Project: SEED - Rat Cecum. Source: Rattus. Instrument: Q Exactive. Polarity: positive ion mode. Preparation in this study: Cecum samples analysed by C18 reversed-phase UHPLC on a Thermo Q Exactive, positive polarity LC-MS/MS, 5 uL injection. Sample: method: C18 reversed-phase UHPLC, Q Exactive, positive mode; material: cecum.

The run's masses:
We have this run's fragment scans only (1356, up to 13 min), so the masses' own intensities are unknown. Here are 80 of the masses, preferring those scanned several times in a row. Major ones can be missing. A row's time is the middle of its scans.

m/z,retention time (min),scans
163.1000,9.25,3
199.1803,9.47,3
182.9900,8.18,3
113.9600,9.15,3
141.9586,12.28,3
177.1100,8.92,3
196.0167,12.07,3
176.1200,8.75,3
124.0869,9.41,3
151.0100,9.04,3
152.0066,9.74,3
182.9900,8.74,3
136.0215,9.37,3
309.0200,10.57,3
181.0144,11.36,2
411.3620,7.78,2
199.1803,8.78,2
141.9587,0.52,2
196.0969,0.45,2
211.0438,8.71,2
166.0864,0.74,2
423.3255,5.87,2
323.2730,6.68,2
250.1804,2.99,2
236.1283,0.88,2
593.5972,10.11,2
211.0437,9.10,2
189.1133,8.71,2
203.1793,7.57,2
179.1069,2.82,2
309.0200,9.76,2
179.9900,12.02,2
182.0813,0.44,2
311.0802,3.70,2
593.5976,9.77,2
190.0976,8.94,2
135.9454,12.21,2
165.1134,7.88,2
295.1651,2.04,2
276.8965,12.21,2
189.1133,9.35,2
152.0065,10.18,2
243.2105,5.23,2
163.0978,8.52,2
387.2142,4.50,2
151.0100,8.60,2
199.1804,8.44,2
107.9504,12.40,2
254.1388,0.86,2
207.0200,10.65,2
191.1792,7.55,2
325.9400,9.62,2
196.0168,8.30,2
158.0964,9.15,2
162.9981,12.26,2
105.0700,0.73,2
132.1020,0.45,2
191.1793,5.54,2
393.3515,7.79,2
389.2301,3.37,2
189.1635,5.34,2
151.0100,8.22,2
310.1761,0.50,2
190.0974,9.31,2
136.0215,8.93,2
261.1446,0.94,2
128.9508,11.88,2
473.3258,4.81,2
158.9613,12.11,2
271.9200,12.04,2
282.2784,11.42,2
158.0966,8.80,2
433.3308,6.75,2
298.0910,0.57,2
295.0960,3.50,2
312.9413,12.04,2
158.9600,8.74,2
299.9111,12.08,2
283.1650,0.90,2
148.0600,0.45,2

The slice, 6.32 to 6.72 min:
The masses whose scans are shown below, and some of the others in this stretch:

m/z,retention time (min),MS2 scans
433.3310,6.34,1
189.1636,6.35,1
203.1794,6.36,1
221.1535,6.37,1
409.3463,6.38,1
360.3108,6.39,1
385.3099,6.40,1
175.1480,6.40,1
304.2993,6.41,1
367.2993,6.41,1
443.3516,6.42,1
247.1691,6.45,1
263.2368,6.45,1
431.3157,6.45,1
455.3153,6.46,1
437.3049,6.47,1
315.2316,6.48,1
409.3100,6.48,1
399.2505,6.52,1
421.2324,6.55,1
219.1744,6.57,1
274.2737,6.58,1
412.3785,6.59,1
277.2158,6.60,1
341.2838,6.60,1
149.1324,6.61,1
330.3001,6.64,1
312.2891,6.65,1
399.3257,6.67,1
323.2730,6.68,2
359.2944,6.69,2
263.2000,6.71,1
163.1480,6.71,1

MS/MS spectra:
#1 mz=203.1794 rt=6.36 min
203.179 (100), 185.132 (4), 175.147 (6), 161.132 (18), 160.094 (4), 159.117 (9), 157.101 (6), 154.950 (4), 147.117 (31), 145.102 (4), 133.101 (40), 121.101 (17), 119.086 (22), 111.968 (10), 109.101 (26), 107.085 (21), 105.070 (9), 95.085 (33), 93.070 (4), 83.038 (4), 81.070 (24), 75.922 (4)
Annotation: Composition C15H23+; not identified further. Confidence 1.00.
Peak formulas, by exact mass:
  203.179 C15H23+ precursor
  161.132 C12H17+ (loss of C3H6)
  159.117 C12H15+ (loss of C3H8)
  147.117 C11H15+ (loss of C4H8)
  145.102 C11H13+ (loss of C4H10)
  133.101 C10H13+ (loss of C5H10)
  121.101 C9H13+ (loss of C6H10)
  119.086 C9H11+ (loss of C6H12)
  109.101 C8H13+ (loss of C7H10)
  107.085 C8H11+ (loss of C7H12)
  105.070 C8H9+ (loss of C7H14)
  95.085 C7H11+
  93.070 C7H9+
  81.070 C6H9+

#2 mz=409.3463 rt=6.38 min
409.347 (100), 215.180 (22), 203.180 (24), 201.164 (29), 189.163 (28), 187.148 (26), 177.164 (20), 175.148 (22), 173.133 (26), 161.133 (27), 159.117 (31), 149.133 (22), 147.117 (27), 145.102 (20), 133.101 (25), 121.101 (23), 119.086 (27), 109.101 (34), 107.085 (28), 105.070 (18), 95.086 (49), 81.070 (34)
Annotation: Composition C29H45O+; not identified further. Confidence 1.00.
Peak formulas, by exact mass:
  409.347 C29H45O+ precursor
  215.180 C16H23+
  203.180 C15H23+
  201.164 C15H21+
  189.163 C14H21+
  187.148 C14H19+
  177.164 C13H21+
  175.148 C13H19+
  173.133 C13H17+
  161.133 C12H17+
  159.117 C12H15+
  149.133 C11H17+
  147.117 C11H15+
  145.102 C11H13+
  133.101 C10H13+
  121.101 C9H13+
  119.086 C9H11+
  109.101 C8H13+
  107.085 C8H11+
  105.070 C8H9+
  95.086 C7H11+
  81.070 C6H9+

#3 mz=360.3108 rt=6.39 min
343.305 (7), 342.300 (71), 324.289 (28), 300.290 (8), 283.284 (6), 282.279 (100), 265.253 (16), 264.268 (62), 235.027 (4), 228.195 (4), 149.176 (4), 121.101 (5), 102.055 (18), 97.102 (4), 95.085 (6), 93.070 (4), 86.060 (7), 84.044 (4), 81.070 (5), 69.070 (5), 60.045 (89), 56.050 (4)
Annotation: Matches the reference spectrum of Cer 20:0;O3: C20H41NO4, ion [M+H]+.
Peak formulas, by exact mass:
  342.300 C20H40NO3+ (loss of H2O)
  324.289 C20H38NO2+ (loss of 2 H2O)
  300.290 C18H38NO2+ (loss of C2H4O2)
  282.279 C18H36NO+ (loss of C2H6O3)
  265.253 C18H33O+
  264.268 C18H34N+
  121.101 C9H13+
  102.055 C4H8NO2+
  97.102 C7H13+
  95.085 C7H11+
  93.070 C7H9+
  86.060 C4H8NO+
  84.044 C4H6NO+
  81.070 C6H9+
  69.070 C5H9+
  60.045 C2H6NO+
  56.050 C3H6N+

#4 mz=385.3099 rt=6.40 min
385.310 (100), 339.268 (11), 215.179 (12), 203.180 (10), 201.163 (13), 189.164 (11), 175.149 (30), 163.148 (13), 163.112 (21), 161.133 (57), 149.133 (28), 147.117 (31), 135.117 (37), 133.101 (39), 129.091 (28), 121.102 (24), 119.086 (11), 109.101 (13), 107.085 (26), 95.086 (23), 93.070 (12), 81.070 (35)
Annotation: Composition C26H41O2+; not identified further. Confidence 1.00.
Peak formulas, by exact mass:
  385.310 C26H41O2+ precursor
  339.268 C24H35O+ (loss of C2H6O)
  215.179 C16H23+
  203.180 C15H23+
  201.163 C15H21+
  189.164 C14H21+
  175.149 C13H19+
  163.148 C12H19+
  163.112 C11H15O+
  161.133 C12H17+
  149.133 C11H17+
  147.117 C11H15+
  135.117 C10H15+
  133.101 C10H13+
  129.091 C7H13O2+
  121.102 C9H13+
  119.086 C9H11+
  109.101 C8H13+
  107.085 C8H11+
  95.086 C7H11+
  93.070 C7H9+
  81.070 C6H9+

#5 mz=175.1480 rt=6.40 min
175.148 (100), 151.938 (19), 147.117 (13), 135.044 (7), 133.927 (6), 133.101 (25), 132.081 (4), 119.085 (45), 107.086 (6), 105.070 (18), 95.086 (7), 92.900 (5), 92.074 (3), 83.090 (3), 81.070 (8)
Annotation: Composition C13H19+; not identified further. Confidence 1.00.
Peak formulas, by exact mass:
  175.148 C13H19+ precursor
  147.117 C11H15+ (loss of C2H4)
  133.101 C10H13+ (loss of C3H6)
  119.085 C9H11+ (loss of C4H8)
  107.086 C8H11+ (loss of C5H8)
  105.070 C8H9+ (loss of C5H10)
  95.086 C7H11+ (loss of C6H8)
  81.070 C6H9+ (loss of C7H10)

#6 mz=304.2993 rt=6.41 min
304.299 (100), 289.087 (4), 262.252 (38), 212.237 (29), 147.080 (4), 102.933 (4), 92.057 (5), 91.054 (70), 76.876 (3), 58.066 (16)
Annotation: [M]+ of C21H38N: Benzododecinium, CCCCCCCCCCCC[N+](C)(C)Cc1ccccc1, or an isomer much like it. Confidence 0.93.
Peak formulas, by exact mass:
  304.299 C21H38N+ precursor
  262.252 C18H32N+ (loss of C3H6)
  212.237 C14H30N+ (loss of C7H8)
  91.054 C7H7+
  58.066 C3H8N+

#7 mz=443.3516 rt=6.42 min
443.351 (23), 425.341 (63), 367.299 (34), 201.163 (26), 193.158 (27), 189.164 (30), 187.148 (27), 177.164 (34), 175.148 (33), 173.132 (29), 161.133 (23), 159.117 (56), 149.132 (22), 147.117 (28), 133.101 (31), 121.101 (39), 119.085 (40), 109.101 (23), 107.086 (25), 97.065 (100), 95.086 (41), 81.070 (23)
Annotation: Level 3: related to the [M+H]+ ion of 22-Hydoxy-2-hopen-1-one, CC(C)(O)C1CCC2(C)C1CCC1(C)C2CCC2C3(C)C(=O)C=CC(C)(C)C3CCC21C, with +O -CH2 (+1.9793 Da). 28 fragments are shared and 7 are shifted. Formula C29H46O3, [M+H]+. The link is tentative.
Peak formulas, by exact mass:
  443.351 C29H47O3+ precursor
  425.341 C29H45O2+ (loss of H2O)
  367.299 C26H39O+ (loss of C3H8O2)
  193.158 C13H21O+
  189.164 C14H21+
  187.148 C14H19+
  177.164 C13H21+
  175.148 C13H19+
  173.132 C13H17+
  161.133 C12H17+
  159.117 C12H15+
  149.132 C11H17+
  147.117 C11H15+
  133.101 C10H13+
  121.101 C9H13+
  119.085 C9H11+
  109.101 C8H13+
  107.086 C8H11+
  97.065 C6H9O+
  95.086 C7H11+
  81.070 C6H9+

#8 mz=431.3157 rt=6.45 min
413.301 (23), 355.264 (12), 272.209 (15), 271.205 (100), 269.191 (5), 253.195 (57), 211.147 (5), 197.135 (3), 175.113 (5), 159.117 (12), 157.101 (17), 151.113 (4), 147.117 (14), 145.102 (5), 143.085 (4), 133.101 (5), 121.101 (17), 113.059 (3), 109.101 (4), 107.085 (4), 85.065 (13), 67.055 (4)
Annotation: Composition C27H43O4+; not identified further. Confidence 1.00.
Peak formulas, by exact mass:
  355.264 C24H35O2+ (loss of C3H8O2)
  271.205 C19H27O+
  269.191 C19H25O+
  253.195 C19H25+
  159.117 C12H15+
  157.101 C12H13+
  151.113 C10H15O+
  147.117 C11H15+
  145.102 C11H13+
  133.101 C10H13+
  121.101 C9H13+
  107.085 C8H11+
  85.065 C5H9O+

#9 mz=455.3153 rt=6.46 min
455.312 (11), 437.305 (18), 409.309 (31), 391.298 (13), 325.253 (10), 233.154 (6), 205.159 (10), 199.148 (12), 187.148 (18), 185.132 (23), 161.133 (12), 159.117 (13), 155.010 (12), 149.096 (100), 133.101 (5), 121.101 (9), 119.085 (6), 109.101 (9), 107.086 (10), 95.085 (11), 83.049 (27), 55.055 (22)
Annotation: Composition C29H43O4+; not identified further. Confidence 0.97.
Peak formulas, by exact mass:
  455.312 C29H43O4+ precursor
  437.305 C29H41O3+ (loss of H2O)
  409.309 C28H41O2+ (loss of CH2O2)
  391.298 C28H39O+ (loss of CH2O2 + H2O)
  325.253 C23H33O+
  233.154 C15H21O2+
  205.159 C14H21O+
  199.148 C15H19+
  187.148 C14H19+
  185.132 C14H17+
  161.133 C12H17+
  159.117 C12H15+
  149.096 C10H13O+
  133.101 C10H13+
  121.101 C9H13+
  119.085 C9H11+
  109.101 C8H13+
  107.086 C8H11+
  95.085 C7H11+
  83.049 C5H7O+
  55.055 C4H7+

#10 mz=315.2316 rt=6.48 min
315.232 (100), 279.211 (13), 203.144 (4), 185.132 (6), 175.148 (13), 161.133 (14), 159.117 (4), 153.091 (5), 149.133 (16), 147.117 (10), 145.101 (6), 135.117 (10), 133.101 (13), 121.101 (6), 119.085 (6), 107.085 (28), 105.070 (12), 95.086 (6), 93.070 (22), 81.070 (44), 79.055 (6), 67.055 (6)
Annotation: Composition C21H31O2+; not identified further. Confidence 1.00.
Peak formulas, by exact mass:
  315.232 C21H31O2+ precursor
  279.211 C21H27+ (loss of 2 H2O)
  203.144 C14H19O+
  185.132 C14H17+
  175.148 C13H19+
  161.133 C12H17+
  159.117 C12H15+
  153.091 C9H13O2+
  149.133 C11H17+
  147.117 C11H15+
  145.101 C11H13+
  135.117 C10H15+
  133.101 C10H13+
  121.101 C9H13+
  119.085 C9H11+
  107.085 C8H11+
  105.070 C8H9+
  95.086 C7H11+
  93.070 C7H9+
  81.070 C6H9+
  79.055 C6H7+
  67.055 C5H7+

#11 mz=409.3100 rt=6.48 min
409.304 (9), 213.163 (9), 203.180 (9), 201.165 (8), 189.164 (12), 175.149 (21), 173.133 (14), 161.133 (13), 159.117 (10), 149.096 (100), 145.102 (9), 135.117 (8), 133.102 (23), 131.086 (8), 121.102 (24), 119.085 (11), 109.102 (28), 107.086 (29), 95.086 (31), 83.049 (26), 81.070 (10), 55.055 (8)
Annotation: Ion formula probably C28H41O2+. Confidence 0.75.
Peak formulas, by exact mass:
  213.163 C16H21+
  203.180 C15H23+
  201.165 C15H21+
  189.164 C14H21+
  175.149 C13H19+
  173.133 C13H17+
  161.133 C12H17+
  159.117 C12H15+
  149.096 C10H13O+
  145.102 C11H13+
  135.117 C10H15+
  133.102 C10H13+
  131.086 C10H11+
  121.102 C9H13+
  119.085 C9H11+
  109.102 C8H13+
  107.086 C8H11+
  95.086 C7H11+
  83.049 C5H7O+
  81.070 C6H9+
  55.055 C4H7+

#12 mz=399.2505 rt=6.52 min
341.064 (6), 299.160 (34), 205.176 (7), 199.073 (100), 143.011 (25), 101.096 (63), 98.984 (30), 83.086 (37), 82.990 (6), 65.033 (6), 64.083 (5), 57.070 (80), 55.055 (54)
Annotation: Best structure, with high confidence: Tri(butoxyethyl)phosphate, CCCCOCCOP(=O)(OCCOCCCC)OCCOCCCC (C18H39O7P, [M+H]+). Confidence 0.97. Likely class: Organic phosphoric acids and derivatives.
Possible structures for C18H39O7P [M+H]+ (probability):
  Tri(butoxyethyl)phosphate, CCCCOCCOP(=O)(OCCOCCCC)OCCOCCCC 0.97
  none of these 0.03
Peak formulas, by exact mass:
  299.160 C12H28O6P+ (piece *OP(=O)(OCCOCCCC)OCCOCCCC)
  199.073 C6H16O5P+
  143.011 C2H8O5P+
  101.096 C6H13O+ (piece *CCOCCCC)
  98.984 H4O4P+
  83.086 C6H11+
  57.070 C4H9+ (piece *CCCC)
  55.055 C4H7+

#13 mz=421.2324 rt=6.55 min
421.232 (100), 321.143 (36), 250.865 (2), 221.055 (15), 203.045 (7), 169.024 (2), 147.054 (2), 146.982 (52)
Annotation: Comes out with scan 12, and together they fit one molecule, C18H39O7P, as [M+H]+ there and [M+Na]+ here. That would make the ion C18H39NaO7P+.
Possible structures for C18H39O7P [M+Na]+ (probability):
  Tri(butoxyethyl)phosphate, CCCCOCCOP(=O)(OCCOCCCC)OCCOCCCC 0.17
  none of these 0.83
Peak formulas, by exact mass:
  421.232 C18H39NaO7P+ precursor
  321.143 C12H27NaO6P+
  221.055 C6H15NaO5P+
  203.045 C6H13NaO4P+
  146.982 C2H5NaO4P+

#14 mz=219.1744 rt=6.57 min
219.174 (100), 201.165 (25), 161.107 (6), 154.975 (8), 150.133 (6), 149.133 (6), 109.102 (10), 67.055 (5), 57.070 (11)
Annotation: Composition C15H23O+; not identified further. Confidence 0.98.
Possible structures for C15H22O [M+H]+ (probability):
  3-oxatetracyclo[11.3.0.02,4.07,9]hexadec-10-ene, C1=CC2CC2CCC2OC2C2CCCC2C1 0.09
  CC1CCC2C(C)(C)C3CC=C(C=O)C12C3 0.05
  none of these 0.86
Peak formulas, by exact mass:
  219.174 C15H23O+ precursor
  201.165 C15H21+ (loss of H2O)
  149.133 C11H17+ (loss of C4H6O)
  109.102 C8H13+
  67.055 C5H7+
  57.070 C4H9+

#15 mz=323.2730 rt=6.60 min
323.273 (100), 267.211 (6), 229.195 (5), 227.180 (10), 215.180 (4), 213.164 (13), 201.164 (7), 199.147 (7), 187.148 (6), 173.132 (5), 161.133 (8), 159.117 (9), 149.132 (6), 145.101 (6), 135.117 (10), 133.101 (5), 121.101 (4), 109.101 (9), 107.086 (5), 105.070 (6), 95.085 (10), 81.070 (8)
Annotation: Composition C24H35+; not identified further. Confidence 0.94.
Peak formulas, by exact mass:
  323.273 C24H35+ precursor
  267.211 C20H27+ (loss of C4H8)
  229.195 C17H25+ (loss of C7H10)
  227.180 C17H23+ (loss of C7H12)
  215.180 C16H23+
  213.164 C16H21+
  201.164 C15H21+
  199.147 C15H19+
  187.148 C14H19+
  173.132 C13H17+
  161.133 C12H17+
  159.117 C12H15+
  149.132 C11H17+
  145.101 C11H13+
  135.117 C10H15+
  133.101 C10H13+
  121.101 C9H13+
  109.101 C8H13+
  107.086 C8H11+
  105.070 C8H9+
  95.085 C7H11+
  81.070 C6H9+

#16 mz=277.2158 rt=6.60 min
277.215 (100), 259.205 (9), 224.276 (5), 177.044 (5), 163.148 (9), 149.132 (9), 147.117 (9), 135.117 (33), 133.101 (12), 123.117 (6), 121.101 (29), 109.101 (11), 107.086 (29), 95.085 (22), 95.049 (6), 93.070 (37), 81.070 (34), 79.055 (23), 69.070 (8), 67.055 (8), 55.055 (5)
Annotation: Composition C18H29O2+; not identified further. Confidence 1.00.
Peak formulas, by exact mass:
  277.215 C18H29O2+ precursor
  259.205 C18H27O+ (loss of H2O)
  163.148 C12H19+
  149.132 C11H17+
  147.117 C11H15+
  135.117 C10H15+
  133.101 C10H13+
  123.117 C9H15+
  121.101 C9H13+
  109.101 C8H13+
  107.086 C8H11+
  95.085 C7H11+
  95.049 C6H7O+
  93.070 C7H9+
  81.070 C6H9+
  79.055 C6H7+
  69.070 C5H9+
  67.055 C5H7+
  55.055 C4H7+

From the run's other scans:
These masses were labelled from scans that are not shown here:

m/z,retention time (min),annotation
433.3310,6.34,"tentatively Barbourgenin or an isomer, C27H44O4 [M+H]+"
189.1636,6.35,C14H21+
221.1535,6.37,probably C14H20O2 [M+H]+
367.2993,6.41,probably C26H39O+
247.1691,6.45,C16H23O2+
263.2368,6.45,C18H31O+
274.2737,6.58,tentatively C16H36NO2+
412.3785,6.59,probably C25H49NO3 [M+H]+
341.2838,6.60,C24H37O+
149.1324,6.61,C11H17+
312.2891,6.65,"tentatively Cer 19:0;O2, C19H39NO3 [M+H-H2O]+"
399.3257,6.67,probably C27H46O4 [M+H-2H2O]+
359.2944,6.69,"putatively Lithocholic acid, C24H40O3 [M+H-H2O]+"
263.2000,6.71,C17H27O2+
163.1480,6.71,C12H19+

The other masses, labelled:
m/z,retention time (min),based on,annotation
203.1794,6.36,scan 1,C15H23+
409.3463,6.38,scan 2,C29H45O+
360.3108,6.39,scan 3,"putatively Cer 20:0;O3, C20H41NO4 [M+H]+"
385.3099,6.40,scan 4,C26H41O2+
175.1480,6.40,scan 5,C13H19+
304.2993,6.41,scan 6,"Benzododecinium or an isomer, C21H38N [M]+, usually a lab contaminant"
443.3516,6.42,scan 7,probably C29H46O3 [M+H]+
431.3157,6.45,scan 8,C27H43O4+
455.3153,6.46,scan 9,C29H43O4+
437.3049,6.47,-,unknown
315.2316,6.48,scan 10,C21H31O2+
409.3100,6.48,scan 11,tentatively C28H41O2+
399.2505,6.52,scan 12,"Tri(butoxyethyl)phosphate, C18H39O7P [M+H]+, usually a lab contaminant"
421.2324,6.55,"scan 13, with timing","probably [M+Na]+ of the molecule that gives 399.2505 (Tri(butoxyethyl)phosphate), usually a lab contaminant"
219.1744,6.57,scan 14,C15H23O+
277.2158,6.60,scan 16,C18H29O2+
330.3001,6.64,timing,probably [M+H]+ of the molecule that gives 312.2891 (tentatively Cer 19:0;O2)
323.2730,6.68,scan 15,C24H35+

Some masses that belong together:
- At 6.52 min, 2 masses probably come from one molecule, Tri(butoxyethyl)phosphate (C18H39O7P), usually a lab contaminant: 399.2505 [M+H]+ and 421.2324 [M+Na]+.
- At 6.65 min, 2 masses probably come from one molecule, tentatively Cer 19:0;O2 (C19H39NO3): 312.2891 [M+H-H2O]+ and 330.3001 [M+H]+.